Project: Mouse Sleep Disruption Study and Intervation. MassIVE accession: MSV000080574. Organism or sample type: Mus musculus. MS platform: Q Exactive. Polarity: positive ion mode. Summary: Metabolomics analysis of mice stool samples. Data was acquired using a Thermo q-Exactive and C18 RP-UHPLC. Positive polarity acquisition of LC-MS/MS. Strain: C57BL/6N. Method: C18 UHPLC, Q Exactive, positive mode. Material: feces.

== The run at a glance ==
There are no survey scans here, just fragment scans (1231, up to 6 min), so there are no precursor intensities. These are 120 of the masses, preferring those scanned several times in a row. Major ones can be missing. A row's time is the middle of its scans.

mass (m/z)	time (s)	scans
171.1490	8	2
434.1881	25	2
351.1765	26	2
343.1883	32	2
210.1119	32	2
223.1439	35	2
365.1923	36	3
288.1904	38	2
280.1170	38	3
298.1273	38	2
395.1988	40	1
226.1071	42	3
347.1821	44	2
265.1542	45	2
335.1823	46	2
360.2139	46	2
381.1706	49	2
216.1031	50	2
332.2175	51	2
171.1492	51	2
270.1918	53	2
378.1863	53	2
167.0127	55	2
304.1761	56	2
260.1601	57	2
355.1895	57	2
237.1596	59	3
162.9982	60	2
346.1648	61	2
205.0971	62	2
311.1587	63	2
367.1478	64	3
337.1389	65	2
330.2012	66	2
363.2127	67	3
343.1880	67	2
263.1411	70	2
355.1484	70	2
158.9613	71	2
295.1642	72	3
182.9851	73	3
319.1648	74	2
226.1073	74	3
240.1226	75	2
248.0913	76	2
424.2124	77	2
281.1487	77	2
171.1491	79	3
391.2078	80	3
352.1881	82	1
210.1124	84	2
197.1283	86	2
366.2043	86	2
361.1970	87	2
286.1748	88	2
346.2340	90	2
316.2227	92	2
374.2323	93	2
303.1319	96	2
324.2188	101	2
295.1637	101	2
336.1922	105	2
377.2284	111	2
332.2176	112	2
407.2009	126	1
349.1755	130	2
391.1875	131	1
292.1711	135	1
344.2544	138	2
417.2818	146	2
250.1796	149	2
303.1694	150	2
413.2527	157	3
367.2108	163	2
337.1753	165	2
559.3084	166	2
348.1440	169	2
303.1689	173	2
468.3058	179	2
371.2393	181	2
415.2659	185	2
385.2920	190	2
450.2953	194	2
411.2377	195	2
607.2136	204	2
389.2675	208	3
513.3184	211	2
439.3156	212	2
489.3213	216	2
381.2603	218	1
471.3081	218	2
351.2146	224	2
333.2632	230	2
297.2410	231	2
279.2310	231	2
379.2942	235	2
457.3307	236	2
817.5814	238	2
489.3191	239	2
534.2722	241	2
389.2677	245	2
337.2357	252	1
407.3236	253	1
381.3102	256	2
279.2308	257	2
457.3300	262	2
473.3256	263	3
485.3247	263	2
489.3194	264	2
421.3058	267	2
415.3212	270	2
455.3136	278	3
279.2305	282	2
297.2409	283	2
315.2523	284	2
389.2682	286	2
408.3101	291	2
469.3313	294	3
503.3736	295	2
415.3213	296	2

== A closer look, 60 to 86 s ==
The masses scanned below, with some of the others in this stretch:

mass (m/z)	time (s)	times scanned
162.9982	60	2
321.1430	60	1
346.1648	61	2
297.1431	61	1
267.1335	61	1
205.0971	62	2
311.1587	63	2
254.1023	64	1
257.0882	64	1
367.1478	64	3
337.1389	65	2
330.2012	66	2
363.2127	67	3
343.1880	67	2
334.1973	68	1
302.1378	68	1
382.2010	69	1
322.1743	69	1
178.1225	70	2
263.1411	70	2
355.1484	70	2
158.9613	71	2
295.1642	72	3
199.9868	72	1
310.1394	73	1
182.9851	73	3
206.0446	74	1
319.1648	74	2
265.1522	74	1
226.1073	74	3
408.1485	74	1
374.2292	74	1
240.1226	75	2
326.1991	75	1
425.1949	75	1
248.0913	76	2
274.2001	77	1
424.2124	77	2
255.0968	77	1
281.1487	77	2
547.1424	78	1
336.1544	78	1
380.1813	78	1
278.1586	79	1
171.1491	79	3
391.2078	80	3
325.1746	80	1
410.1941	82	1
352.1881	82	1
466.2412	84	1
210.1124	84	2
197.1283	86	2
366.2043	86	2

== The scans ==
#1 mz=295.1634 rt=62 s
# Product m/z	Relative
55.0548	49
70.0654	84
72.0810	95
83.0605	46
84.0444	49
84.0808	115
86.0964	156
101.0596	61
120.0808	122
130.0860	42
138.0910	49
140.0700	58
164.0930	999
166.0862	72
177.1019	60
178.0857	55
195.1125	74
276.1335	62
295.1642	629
The ion is C15H23N2O4+. This scan alone may not settle the call.

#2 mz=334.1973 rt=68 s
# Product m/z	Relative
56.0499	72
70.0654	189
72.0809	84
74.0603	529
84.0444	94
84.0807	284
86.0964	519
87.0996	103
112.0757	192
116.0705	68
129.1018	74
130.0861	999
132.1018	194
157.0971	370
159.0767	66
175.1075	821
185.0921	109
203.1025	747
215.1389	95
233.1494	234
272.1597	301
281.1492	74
Tentatively Thr-Thr-Leu, CC(C)CC(NC(=O)C(NC(=O)C(N)C(C)O)C(C)O)C(=O)O or a related isomer (C14H27N3O6, [M+H]+). Class: Polypeptides.
Candidates for C14H27N3O6 [M+H]+, with the chance of each:
Thr-Thr-Leu, CC(C)CC(NC(=O)C(NC(=O)C(N)C(C)O)C(C)O)C(=O)O, p=15%
Thr-Thr-Ile, CCC(C)C(NC(=O)C(NC(=O)C(N)C(C)O)C(C)O)C(=O)O, p=11%
other, p=74%
Fragment ions:
56.0499 C3H6N+
70.0654 C4H8N+
72.0809 C4H10N+
74.0603 C3H8NO+
84.0444 C4H6NO+
84.0807 C5H10N+
86.0964 C5H12N+
112.0757 C6H10NO+
116.0705 C5H10NO2+
129.1018 C6H13N2O+
132.1018 C6H14NO2+
157.0971 C7H13N2O2+
159.0767 C6H11N2O3+
175.1075 C7H15N2O3+
185.0921 C8H13N2O3+
203.1025 C8H15N2O4+
215.1389 C10H19N2O3+
233.1494 C10H21N2O4+
272.1597 C12H22N3O4+ (loss of C2H6O2)
281.1492 C14H21N2O4+ (loss of 2 H2O + NH3)

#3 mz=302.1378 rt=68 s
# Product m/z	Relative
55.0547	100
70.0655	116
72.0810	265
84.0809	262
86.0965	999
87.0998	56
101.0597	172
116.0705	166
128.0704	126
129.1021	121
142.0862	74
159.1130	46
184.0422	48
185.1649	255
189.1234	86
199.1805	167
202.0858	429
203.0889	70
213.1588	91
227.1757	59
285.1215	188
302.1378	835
Ion formula probably C17H20NO4+. This ion alone may not settle the call.
Fragment ions:
55.0547 C4H7+
70.0655 C4H8N+
72.0810 C4H10N+
84.0809 C5H10N+
86.0965 C5H12N+
101.0597 C5H9O2+
116.0705 C5H10NO2+
128.0704 C6H10NO2+
142.0862 C7H12NO2+
202.0858 C12H12NO2+
302.1378 C17H20NO4+ (precursor)

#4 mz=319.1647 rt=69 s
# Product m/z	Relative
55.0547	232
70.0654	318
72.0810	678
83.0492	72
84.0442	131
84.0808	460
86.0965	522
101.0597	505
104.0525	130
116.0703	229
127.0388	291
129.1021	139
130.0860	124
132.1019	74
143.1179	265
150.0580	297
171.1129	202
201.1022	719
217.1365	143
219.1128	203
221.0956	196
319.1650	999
Ion formula probably C17H23N2O4+.
Fragment ions:
55.0547 C4H7+
70.0654 C4H8N+
72.0810 C4H10N+
83.0492 C5H7O+
84.0442 C4H6NO+
84.0808 C5H10N+
86.0965 C5H12N+
101.0597 C5H9O2+
116.0703 C5H10NO2+
127.0388 C6H7O3+
129.1021 C6H13N2O+
132.1019 C6H14NO2+
143.1179 C7H15N2O+
171.1129 C8H15N2O2+
201.1022 C12H13N2O+
219.1128 C12H15N2O2+
221.0956 C16H13O+
319.1650 C17H23N2O4+ (precursor)

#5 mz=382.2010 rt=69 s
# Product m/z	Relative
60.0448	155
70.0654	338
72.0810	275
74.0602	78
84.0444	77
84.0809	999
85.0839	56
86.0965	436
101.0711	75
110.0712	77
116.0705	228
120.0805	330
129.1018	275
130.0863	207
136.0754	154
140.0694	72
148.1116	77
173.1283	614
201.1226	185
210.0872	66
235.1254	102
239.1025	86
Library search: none. No formula scored well. Small ions: 148.1116 C10H14N+, 120.0805 C8H10N+, 116.0705 C5H10NO2+, 101.0711 C4H9N2O+, 86.0965 C5H12N+, 84.0809 C5H10N+, 84.0444 C4H6NO+, 74.0602 C3H8NO+, 72.0810 C4H10N+, 70.0654 C4H8N+, 60.0448 C2H6NO+.

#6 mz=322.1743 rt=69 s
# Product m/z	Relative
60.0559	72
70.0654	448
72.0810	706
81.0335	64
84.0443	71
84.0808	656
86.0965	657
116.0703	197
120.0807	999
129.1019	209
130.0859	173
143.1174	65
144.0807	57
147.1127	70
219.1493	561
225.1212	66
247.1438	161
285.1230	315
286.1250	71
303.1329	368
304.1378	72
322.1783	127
Ion formula probably C16H24N3O4+.
Candidates for C16H23N3O4 [M+H]+, with the chance of each:
Phe-Val-Gly, CC(C)C(NC(=O)C(N)Cc1ccccc1)C(=O)NCC(=O)O, p=15%
other, p=85%
Fragment ions:
70.0654 C4H8N+
72.0810 C4H10N+
81.0335 C5H5O+
84.0443 C4H6NO+
84.0808 C5H10N+
86.0965 C5H12N+
116.0703 C5H10NO2+
120.0807 C8H10N+
129.1019 C6H13N2O+
143.1174 C7H15N2O+
144.0807 C10H10N+
147.1127 C6H15N2O2+
219.1493 C13H19N2O+
247.1438 C14H19N2O2+ (loss of C2H5NO2)
322.1783 C16H24N3O4+ (precursor)

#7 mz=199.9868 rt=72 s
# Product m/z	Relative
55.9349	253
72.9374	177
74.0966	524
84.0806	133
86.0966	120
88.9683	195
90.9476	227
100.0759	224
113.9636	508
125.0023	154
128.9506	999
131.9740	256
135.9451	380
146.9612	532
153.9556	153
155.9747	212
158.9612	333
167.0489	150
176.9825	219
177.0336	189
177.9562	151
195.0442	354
Reads as iron adduct ion (FeC5H8N2O3+). This scan alone may not settle the call.

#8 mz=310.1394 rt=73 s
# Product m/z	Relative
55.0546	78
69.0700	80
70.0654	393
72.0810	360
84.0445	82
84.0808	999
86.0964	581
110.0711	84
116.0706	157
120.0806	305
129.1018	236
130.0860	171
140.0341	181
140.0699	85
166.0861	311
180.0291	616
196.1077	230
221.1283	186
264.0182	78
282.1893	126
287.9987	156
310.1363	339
Ion C14H20N3O5+, likely [M+H]+ of C14H19N3O5; structure open.
Candidates for C14H19N3O5 [M+H]+, with the chance of each:
Ser-Gly-Phe, NC(CO)C(=O)NCC(=O)NC(Cc1ccccc1)C(=O)O, p=10%
other, p=90%
Fragment ions:
55.0546 C4H7+
69.0700 C5H9+
70.0654 C4H8N+
72.0810 C4H10N+
84.0445 C4H6NO+
84.0808 C5H10N+
86.0964 C5H12N+
110.0711 C5H8N3+
116.0706 C5H10NO2+
120.0806 C8H10N+
129.1018 C6H13N2O+
140.0341 C6H6NO3+
140.0699 C7H10NO2+
166.0861 C9H12NO2+
180.0291 C8H6NO4+
196.1077 C9H14N3O2+
221.1283 C12H17N2O2+ (loss of C2H3NO3)
310.1363 C14H20N3O5+ (precursor)

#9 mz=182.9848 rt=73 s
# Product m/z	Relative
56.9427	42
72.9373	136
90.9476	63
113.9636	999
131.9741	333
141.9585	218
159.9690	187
Reads as inorganic or metal-containing ion.

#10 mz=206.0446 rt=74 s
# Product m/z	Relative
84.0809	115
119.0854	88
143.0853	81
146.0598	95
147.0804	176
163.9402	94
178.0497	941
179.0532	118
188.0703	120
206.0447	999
Likely xanthurenic acid, O=C(O)c1cc(O)c2cccc(O)c2n1 (C10H7NO4, [M+H]+).
Candidates for C10H7NO4 [M+H]+, with the chance of each:
xanthurenic acid, O=C(O)c1cc(O)c2cccc(O)c2n1, p=88%
other, p=12%
Fragment ions:
178.0497 C9H8NO3+ (loss of CO)
206.0447 C10H8NO4+ (precursor)

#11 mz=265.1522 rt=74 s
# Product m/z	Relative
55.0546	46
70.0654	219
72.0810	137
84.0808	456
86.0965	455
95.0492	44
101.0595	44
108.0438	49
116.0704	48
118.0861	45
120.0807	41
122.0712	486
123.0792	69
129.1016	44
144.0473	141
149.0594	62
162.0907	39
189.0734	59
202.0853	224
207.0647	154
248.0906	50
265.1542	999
The ion is C14H21N2O3+. Class: Cinnamic acids and derivatives. This scan alone may not settle the call.
Fragment ions:
55.0546 C4H7+
70.0654 C4H8N+
72.0810 C4H10N+
84.0808 C5H10N+
86.0965 C5H12N+
95.0492 C6H7O+
101.0595 C5H9O2+
108.0438 C6H6NO+
116.0704 C5H10NO2+
118.0861 C5H12NO2+
120.0807 C8H10N+
129.1016 C6H13N2O+
149.0594 C9H9O2+
162.0907 C10H12NO+
202.0853 C12H12NO2+
265.1542 C14H21N2O3+ (precursor)

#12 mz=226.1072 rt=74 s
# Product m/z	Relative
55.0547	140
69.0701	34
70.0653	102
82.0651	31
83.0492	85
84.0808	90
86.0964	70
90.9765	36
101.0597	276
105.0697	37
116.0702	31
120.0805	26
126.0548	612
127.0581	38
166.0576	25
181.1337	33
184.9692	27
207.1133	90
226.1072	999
Ion C11H16NO4+, likely [M+H]+ of C11H15NO4; structure open.
Candidates for C11H15NO4 [M+H]+, with the chance of each:
5-(3-hydroxy-2-methyl-4-oxo-1-pyridinyl)pentanoic acid, Cc1c(O)c(=O)ccn1CCCCC(=O)O, p=9%
Cc1cc(O)cc(=O)n1CCCCC(=O)O (in silico), p=5%
other, p=86%
Fragment ions:
55.0547 C4H7+
69.0701 C5H9+
70.0653 C4H8N+
82.0651 C5H8N+
83.0492 C5H7O+
84.0808 C5H10N+
86.0964 C5H12N+
101.0597 C5H9O2+
105.0697 C8H9+
116.0702 C5H10NO2+
120.0805 C8H10N+
126.0548 C6H8NO2+
226.1072 C11H16NO4+ (precursor)

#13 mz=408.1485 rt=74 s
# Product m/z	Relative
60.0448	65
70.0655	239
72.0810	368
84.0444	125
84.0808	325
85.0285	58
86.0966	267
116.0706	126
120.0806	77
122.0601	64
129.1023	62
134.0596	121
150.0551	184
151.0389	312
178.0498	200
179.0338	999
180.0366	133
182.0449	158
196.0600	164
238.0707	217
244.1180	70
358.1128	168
Ion C16H26NO11+, likely [M+H]+ of C16H25NO11; structure open. Class: Organooxygen compounds.
Candidates for C16H25NO11 [M+H]+, with the chance of each:
COC1(C(=O)O)CC(O)C(NC(C)=O)C(C(OC(C)=O)C(O)COC(C)=O)O1 (in silico), p=8%
COC1(C(=O)O)CC(OC(C)=O)C(NC(C)=O)C(C(O)C(O)COC(C)=O)O1, p=4%
other, p=88%
Fragment ions:
60.0448 C2H6NO+
70.0655 C4H8N+
72.0810 C4H10N+
84.0444 C4H6NO+
84.0808 C5H10N+
85.0285 C4H5O2+
86.0966 C5H12N+
116.0706 C5H10NO2+
120.0806 C8H10N+
122.0601 C7H8NO+
134.0596 C8H8NO+
150.0551 C8H8NO2+
151.0389 C8H7O3+
178.0498 C9H8NO3+
179.0338 C9H7O4+
182.0449 C8H8NO4+
196.0600 C9H10NO4+
244.1180 C11H18NO5+
358.1128 C15H20NO9+

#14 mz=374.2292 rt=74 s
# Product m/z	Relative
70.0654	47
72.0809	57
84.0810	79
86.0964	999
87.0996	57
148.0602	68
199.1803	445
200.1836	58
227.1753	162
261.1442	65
Tentatively Ile-Ile-Glu, CCC(C)C(N)C(=O)NC(C(=O)NC(CCC(=O)O)C(=O)O)C(C)CC or a related isomer (C17H31N3O6, [M+H]+).
Candidates for C17H31N3O6 [M+H]+, with the chance of each:
Ile-Ile-Glu, CCC(C)C(N)C(=O)NC(C(=O)NC(CCC(=O)O)C(=O)O)C(C)CC, p=17%
Leu-Leu-Glu, CC(C)CC(N)C(=O)NC(CC(C)C)C(=O)NC(CCC(=O)O)C(=O)O, p=10%
Ile-Leu-Glu, CCC(C)C(N)C(=O)NC(CC(C)C)C(=O)NC(CCC(=O)O)C(=O)O, p=7%
Leu-Ile-Glu, CCC(C)C(NC(=O)C(N)CC(C)C)C(=O)NC(CCC(=O)O)C(=O)O, p=5%
other, p=61%
Fragment ions:
70.0654 C4H8N+
72.0809 C4H10N+
84.0810 C5H10N+
86.0964 C5H12N+
148.0602 C5H10NO4+
199.1803 C11H23N2O+
227.1753 C12H23N2O2+
261.1442 C11H21N2O5+

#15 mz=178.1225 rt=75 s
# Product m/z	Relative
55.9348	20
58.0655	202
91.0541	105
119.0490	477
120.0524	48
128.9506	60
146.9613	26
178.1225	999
Tentatively trimethyl(phenacyl)azanium, C[N+](C)(C)CC(=O)c1ccccc1 or a related isomer (C11H16NO, [M]+).
Candidates for C11H16NO [M]+, with the chance of each:
trimethyl(phenacyl)azanium, C[N+](C)(C)CC(=O)c1ccccc1, p=44%
other, p=56%
Fragment ions:
58.0655 C3H8N+
91.0541 C7H7+ (loss of C4H9NO)
119.0490 C8H7O+ (loss of C3H9N)
178.1225 C11H16NO+ (precursor)

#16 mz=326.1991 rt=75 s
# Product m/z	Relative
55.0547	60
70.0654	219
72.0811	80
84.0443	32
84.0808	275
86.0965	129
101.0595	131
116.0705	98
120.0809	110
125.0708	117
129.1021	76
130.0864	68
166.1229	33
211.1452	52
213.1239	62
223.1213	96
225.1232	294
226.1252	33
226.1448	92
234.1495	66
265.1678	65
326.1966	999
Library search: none. No formula scored well. Small ions: 120.0809 C8H10N+, 116.0705 C5H10NO2+, 86.0965 C5H12N+, 84.0808 C5H10N+, 84.0443 C4H6NO+, 72.0811 C4H10N+, 70.0654 C4H8N+, 55.0547 C4H7+.

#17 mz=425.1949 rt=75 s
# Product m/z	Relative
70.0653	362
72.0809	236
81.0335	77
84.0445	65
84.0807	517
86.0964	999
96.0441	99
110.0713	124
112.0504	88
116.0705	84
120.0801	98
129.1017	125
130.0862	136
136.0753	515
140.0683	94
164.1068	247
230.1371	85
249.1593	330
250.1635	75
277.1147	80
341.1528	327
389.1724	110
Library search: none. No formula scored well. Neutral losses: 2 H2O to 389.1724. Small ions: 120.0801 C8H10N+, 116.0705 C5H10NO2+, 86.0964 C5H12N+, 84.0807 C5H10N+, 84.0445 C4H6NO+, 72.0809 C4H10N+, 70.0653 C4H8N+.

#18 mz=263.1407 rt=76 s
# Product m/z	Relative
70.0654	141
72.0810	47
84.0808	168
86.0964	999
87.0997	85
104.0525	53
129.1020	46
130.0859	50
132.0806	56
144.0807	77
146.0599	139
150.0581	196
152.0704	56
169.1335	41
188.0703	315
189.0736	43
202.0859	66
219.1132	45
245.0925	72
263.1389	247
[M+H]+ of C11H22N2O3S; probably Leu-met, CSCCC(NC(=O)C(N)CC(C)C)C(=O)O or a near isomer. Class: Carboxylic acids and derivatives.
Candidates for C11H22N2O3S [M+H]+, with the chance of each:
Leu-met, CSCCC(NC(=O)C(N)CC(C)C)C(=O)O, p=18%
H-Ile-Met-OH, CCC(C)C(N)C(=O)NC(CCSC)C(=O)O, p=10%
other, p=72%
Fragment ions:
70.0654 C4H8N+
72.0810 C4H10N+
84.0808 C5H10N+
86.0964 C5H12N+
104.0525 C4H10NS+
129.1020 C6H13N2O+
132.0806 C9H10N+
144.0807 C10H10N+
150.0581 C5H12NO2S+
152.0704 C8H10NO2+
169.1335 C9H17N2O+ (loss of C2H6O2S)

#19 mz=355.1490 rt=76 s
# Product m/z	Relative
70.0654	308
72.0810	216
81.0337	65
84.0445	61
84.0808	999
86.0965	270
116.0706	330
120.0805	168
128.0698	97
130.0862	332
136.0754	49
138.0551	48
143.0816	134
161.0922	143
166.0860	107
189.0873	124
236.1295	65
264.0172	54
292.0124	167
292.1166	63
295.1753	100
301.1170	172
Ion formula probably C16H23N2O7+. This scan alone may not settle the call.
Fragment ions:
70.0654 C4H8N+
72.0810 C4H10N+
81.0337 C5H5O+
84.0445 C4H6NO+
84.0808 C5H10N+
86.0965 C5H12N+
116.0706 C5H10NO2+
120.0805 C8H10N+
128.0698 C6H10NO2+
136.0754 C8H10NO+
138.0551 C7H8NO2+
143.0816 C6H11N2O2+
161.0922 C6H13N2O3+
166.0860 C9H12NO2+
189.0873 C7H13N2O4+
236.1295 C13H18NO3+
292.1166 C15H18NO5+ (loss of CH5NO2)
301.1170 C16H17N2O4+ (loss of 3 H2O)

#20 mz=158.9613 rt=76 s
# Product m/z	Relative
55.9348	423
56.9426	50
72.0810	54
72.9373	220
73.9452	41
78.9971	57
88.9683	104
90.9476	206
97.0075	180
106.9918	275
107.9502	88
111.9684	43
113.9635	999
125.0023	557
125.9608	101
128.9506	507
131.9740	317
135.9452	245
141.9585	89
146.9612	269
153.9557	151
Reads as inorganic or metal-containing ion.

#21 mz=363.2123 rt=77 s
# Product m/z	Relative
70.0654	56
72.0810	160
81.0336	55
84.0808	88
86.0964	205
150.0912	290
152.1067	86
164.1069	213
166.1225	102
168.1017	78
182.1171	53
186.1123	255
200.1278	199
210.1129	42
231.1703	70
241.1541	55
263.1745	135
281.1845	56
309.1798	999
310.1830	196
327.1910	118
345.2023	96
Ion C16H31N2O7+, likely [M+H]+ of C16H30N2O7; structure open.
Fragment ions:
70.0654 C4H8N+
72.0810 C4H10N+
81.0336 C5H5O+
84.0808 C5H10N+
86.0964 C5H12N+
150.0912 C9H12NO+
152.1067 C9H14NO+
164.1069 C10H14NO+
166.1225 C10H16NO+
168.1017 C9H14NO2+
182.1171 C10H16NO2+
186.1123 C9H16NO3+
200.1278 C10H18NO3+
231.1703 C11H23N2O3+
241.1541 C12H21N2O3+
263.1745 C15H23N2O2+
281.1845 C15H25N2O3+
309.1798 C16H25N2O4+ (loss of 3 H2O)
327.1910 C16H27N2O5+ (loss of 2 H2O)
345.2023 C16H29N2O6+ (loss of H2O)

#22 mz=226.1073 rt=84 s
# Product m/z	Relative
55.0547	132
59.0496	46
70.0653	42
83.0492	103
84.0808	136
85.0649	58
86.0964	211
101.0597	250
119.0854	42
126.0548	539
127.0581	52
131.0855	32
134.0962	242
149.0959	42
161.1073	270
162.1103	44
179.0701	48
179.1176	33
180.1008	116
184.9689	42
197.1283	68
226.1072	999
Ion C11H16NO4+, likely [M+H]+ of C11H15NO4; structure open.
Candidates for C11H15NO4 [M+H]+, with the chance of each:
5-(3-hydroxy-2-methyl-4-oxo-1-pyridinyl)pentanoic acid, Cc1c(O)c(=O)ccn1CCCCC(=O)O, p=15%
other, p=85%
Fragment ions:
55.0547 C4H7+
59.0496 C3H7O+
70.0653 C4H8N+
83.0492 C5H7O+
84.0808 C5H10N+
85.0649 C5H9O+
86.0964 C5H12N+
101.0597 C5H9O2+
119.0854 C9H11+
126.0548 C6H8NO2+
131.0855 C10H11+ (loss of CH5NO4)
134.0962 C9H12N+ (loss of C2H4O4)
149.0959 C10H13O+ (loss of CH3NO3)
179.0701 C10H11O3+ (loss of CH5NO)
180.1008 C10H14NO2+ (loss of CH2O2)
226.1072 C11H16NO4+ (precursor)

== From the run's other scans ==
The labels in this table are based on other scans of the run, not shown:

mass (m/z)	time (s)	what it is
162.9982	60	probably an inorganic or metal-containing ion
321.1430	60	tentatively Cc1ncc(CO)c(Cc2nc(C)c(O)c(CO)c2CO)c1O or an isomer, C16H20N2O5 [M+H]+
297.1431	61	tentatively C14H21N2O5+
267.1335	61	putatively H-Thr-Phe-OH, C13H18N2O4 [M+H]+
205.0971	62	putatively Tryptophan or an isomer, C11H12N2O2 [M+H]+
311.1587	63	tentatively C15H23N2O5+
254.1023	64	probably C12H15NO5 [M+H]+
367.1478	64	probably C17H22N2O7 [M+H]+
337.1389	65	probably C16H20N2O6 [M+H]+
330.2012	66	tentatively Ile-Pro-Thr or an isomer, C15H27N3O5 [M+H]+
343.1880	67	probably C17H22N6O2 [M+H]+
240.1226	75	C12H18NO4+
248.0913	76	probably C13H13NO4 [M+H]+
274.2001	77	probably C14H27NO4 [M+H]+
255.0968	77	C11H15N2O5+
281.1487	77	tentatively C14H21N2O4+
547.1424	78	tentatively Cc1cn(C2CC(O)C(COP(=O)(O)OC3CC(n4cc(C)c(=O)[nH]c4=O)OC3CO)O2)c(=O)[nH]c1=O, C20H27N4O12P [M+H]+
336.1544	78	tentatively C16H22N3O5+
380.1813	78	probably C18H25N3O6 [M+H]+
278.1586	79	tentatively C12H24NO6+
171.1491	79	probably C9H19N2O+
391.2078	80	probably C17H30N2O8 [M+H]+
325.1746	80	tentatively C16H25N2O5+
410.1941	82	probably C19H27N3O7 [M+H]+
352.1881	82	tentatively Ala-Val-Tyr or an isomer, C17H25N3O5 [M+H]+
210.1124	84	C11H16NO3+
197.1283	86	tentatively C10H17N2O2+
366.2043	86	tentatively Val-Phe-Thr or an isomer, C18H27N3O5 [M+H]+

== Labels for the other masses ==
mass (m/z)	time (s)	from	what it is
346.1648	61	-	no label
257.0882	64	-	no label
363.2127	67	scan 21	probably C16H30N2O7 [M+H]+
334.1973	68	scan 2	tentatively Thr-Thr-Leu or an isomer, C14H27N3O6 [M+H]+
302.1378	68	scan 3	tentatively C17H20NO4+
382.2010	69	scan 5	no label
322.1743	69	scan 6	tentatively C16H24N3O4+
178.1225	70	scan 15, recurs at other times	tentatively trimethyl(phenacyl)azanium or an isomer, C11H16NO [M]+ (perhaps background, or a peak's tail)
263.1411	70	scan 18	likely Leu-met or an isomer, C11H22N2O3S [M+H]+
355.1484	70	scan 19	tentatively C16H23N2O7+
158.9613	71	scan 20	probably an inorganic or metal-containing ion
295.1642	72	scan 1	probably C15H23N2O4+
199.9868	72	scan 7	probably an iron adduct ion
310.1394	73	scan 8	probably C14H19N3O5 [M+H]+
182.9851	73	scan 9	probably an inorganic or metal-containing ion
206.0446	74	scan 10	likely xanthurenic acid, C10H7NO4 [M+H]+
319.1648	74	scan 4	tentatively C17H23N2O4+
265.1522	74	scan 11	probably C14H21N2O3+
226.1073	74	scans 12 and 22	probably C11H15NO4 [M+H]+
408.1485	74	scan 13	probably C16H25NO11 [M+H]+
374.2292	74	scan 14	tentatively Ile-Ile-Glu or an isomer, C17H31N3O6 [M+H]+
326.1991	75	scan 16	no label
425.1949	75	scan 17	no label
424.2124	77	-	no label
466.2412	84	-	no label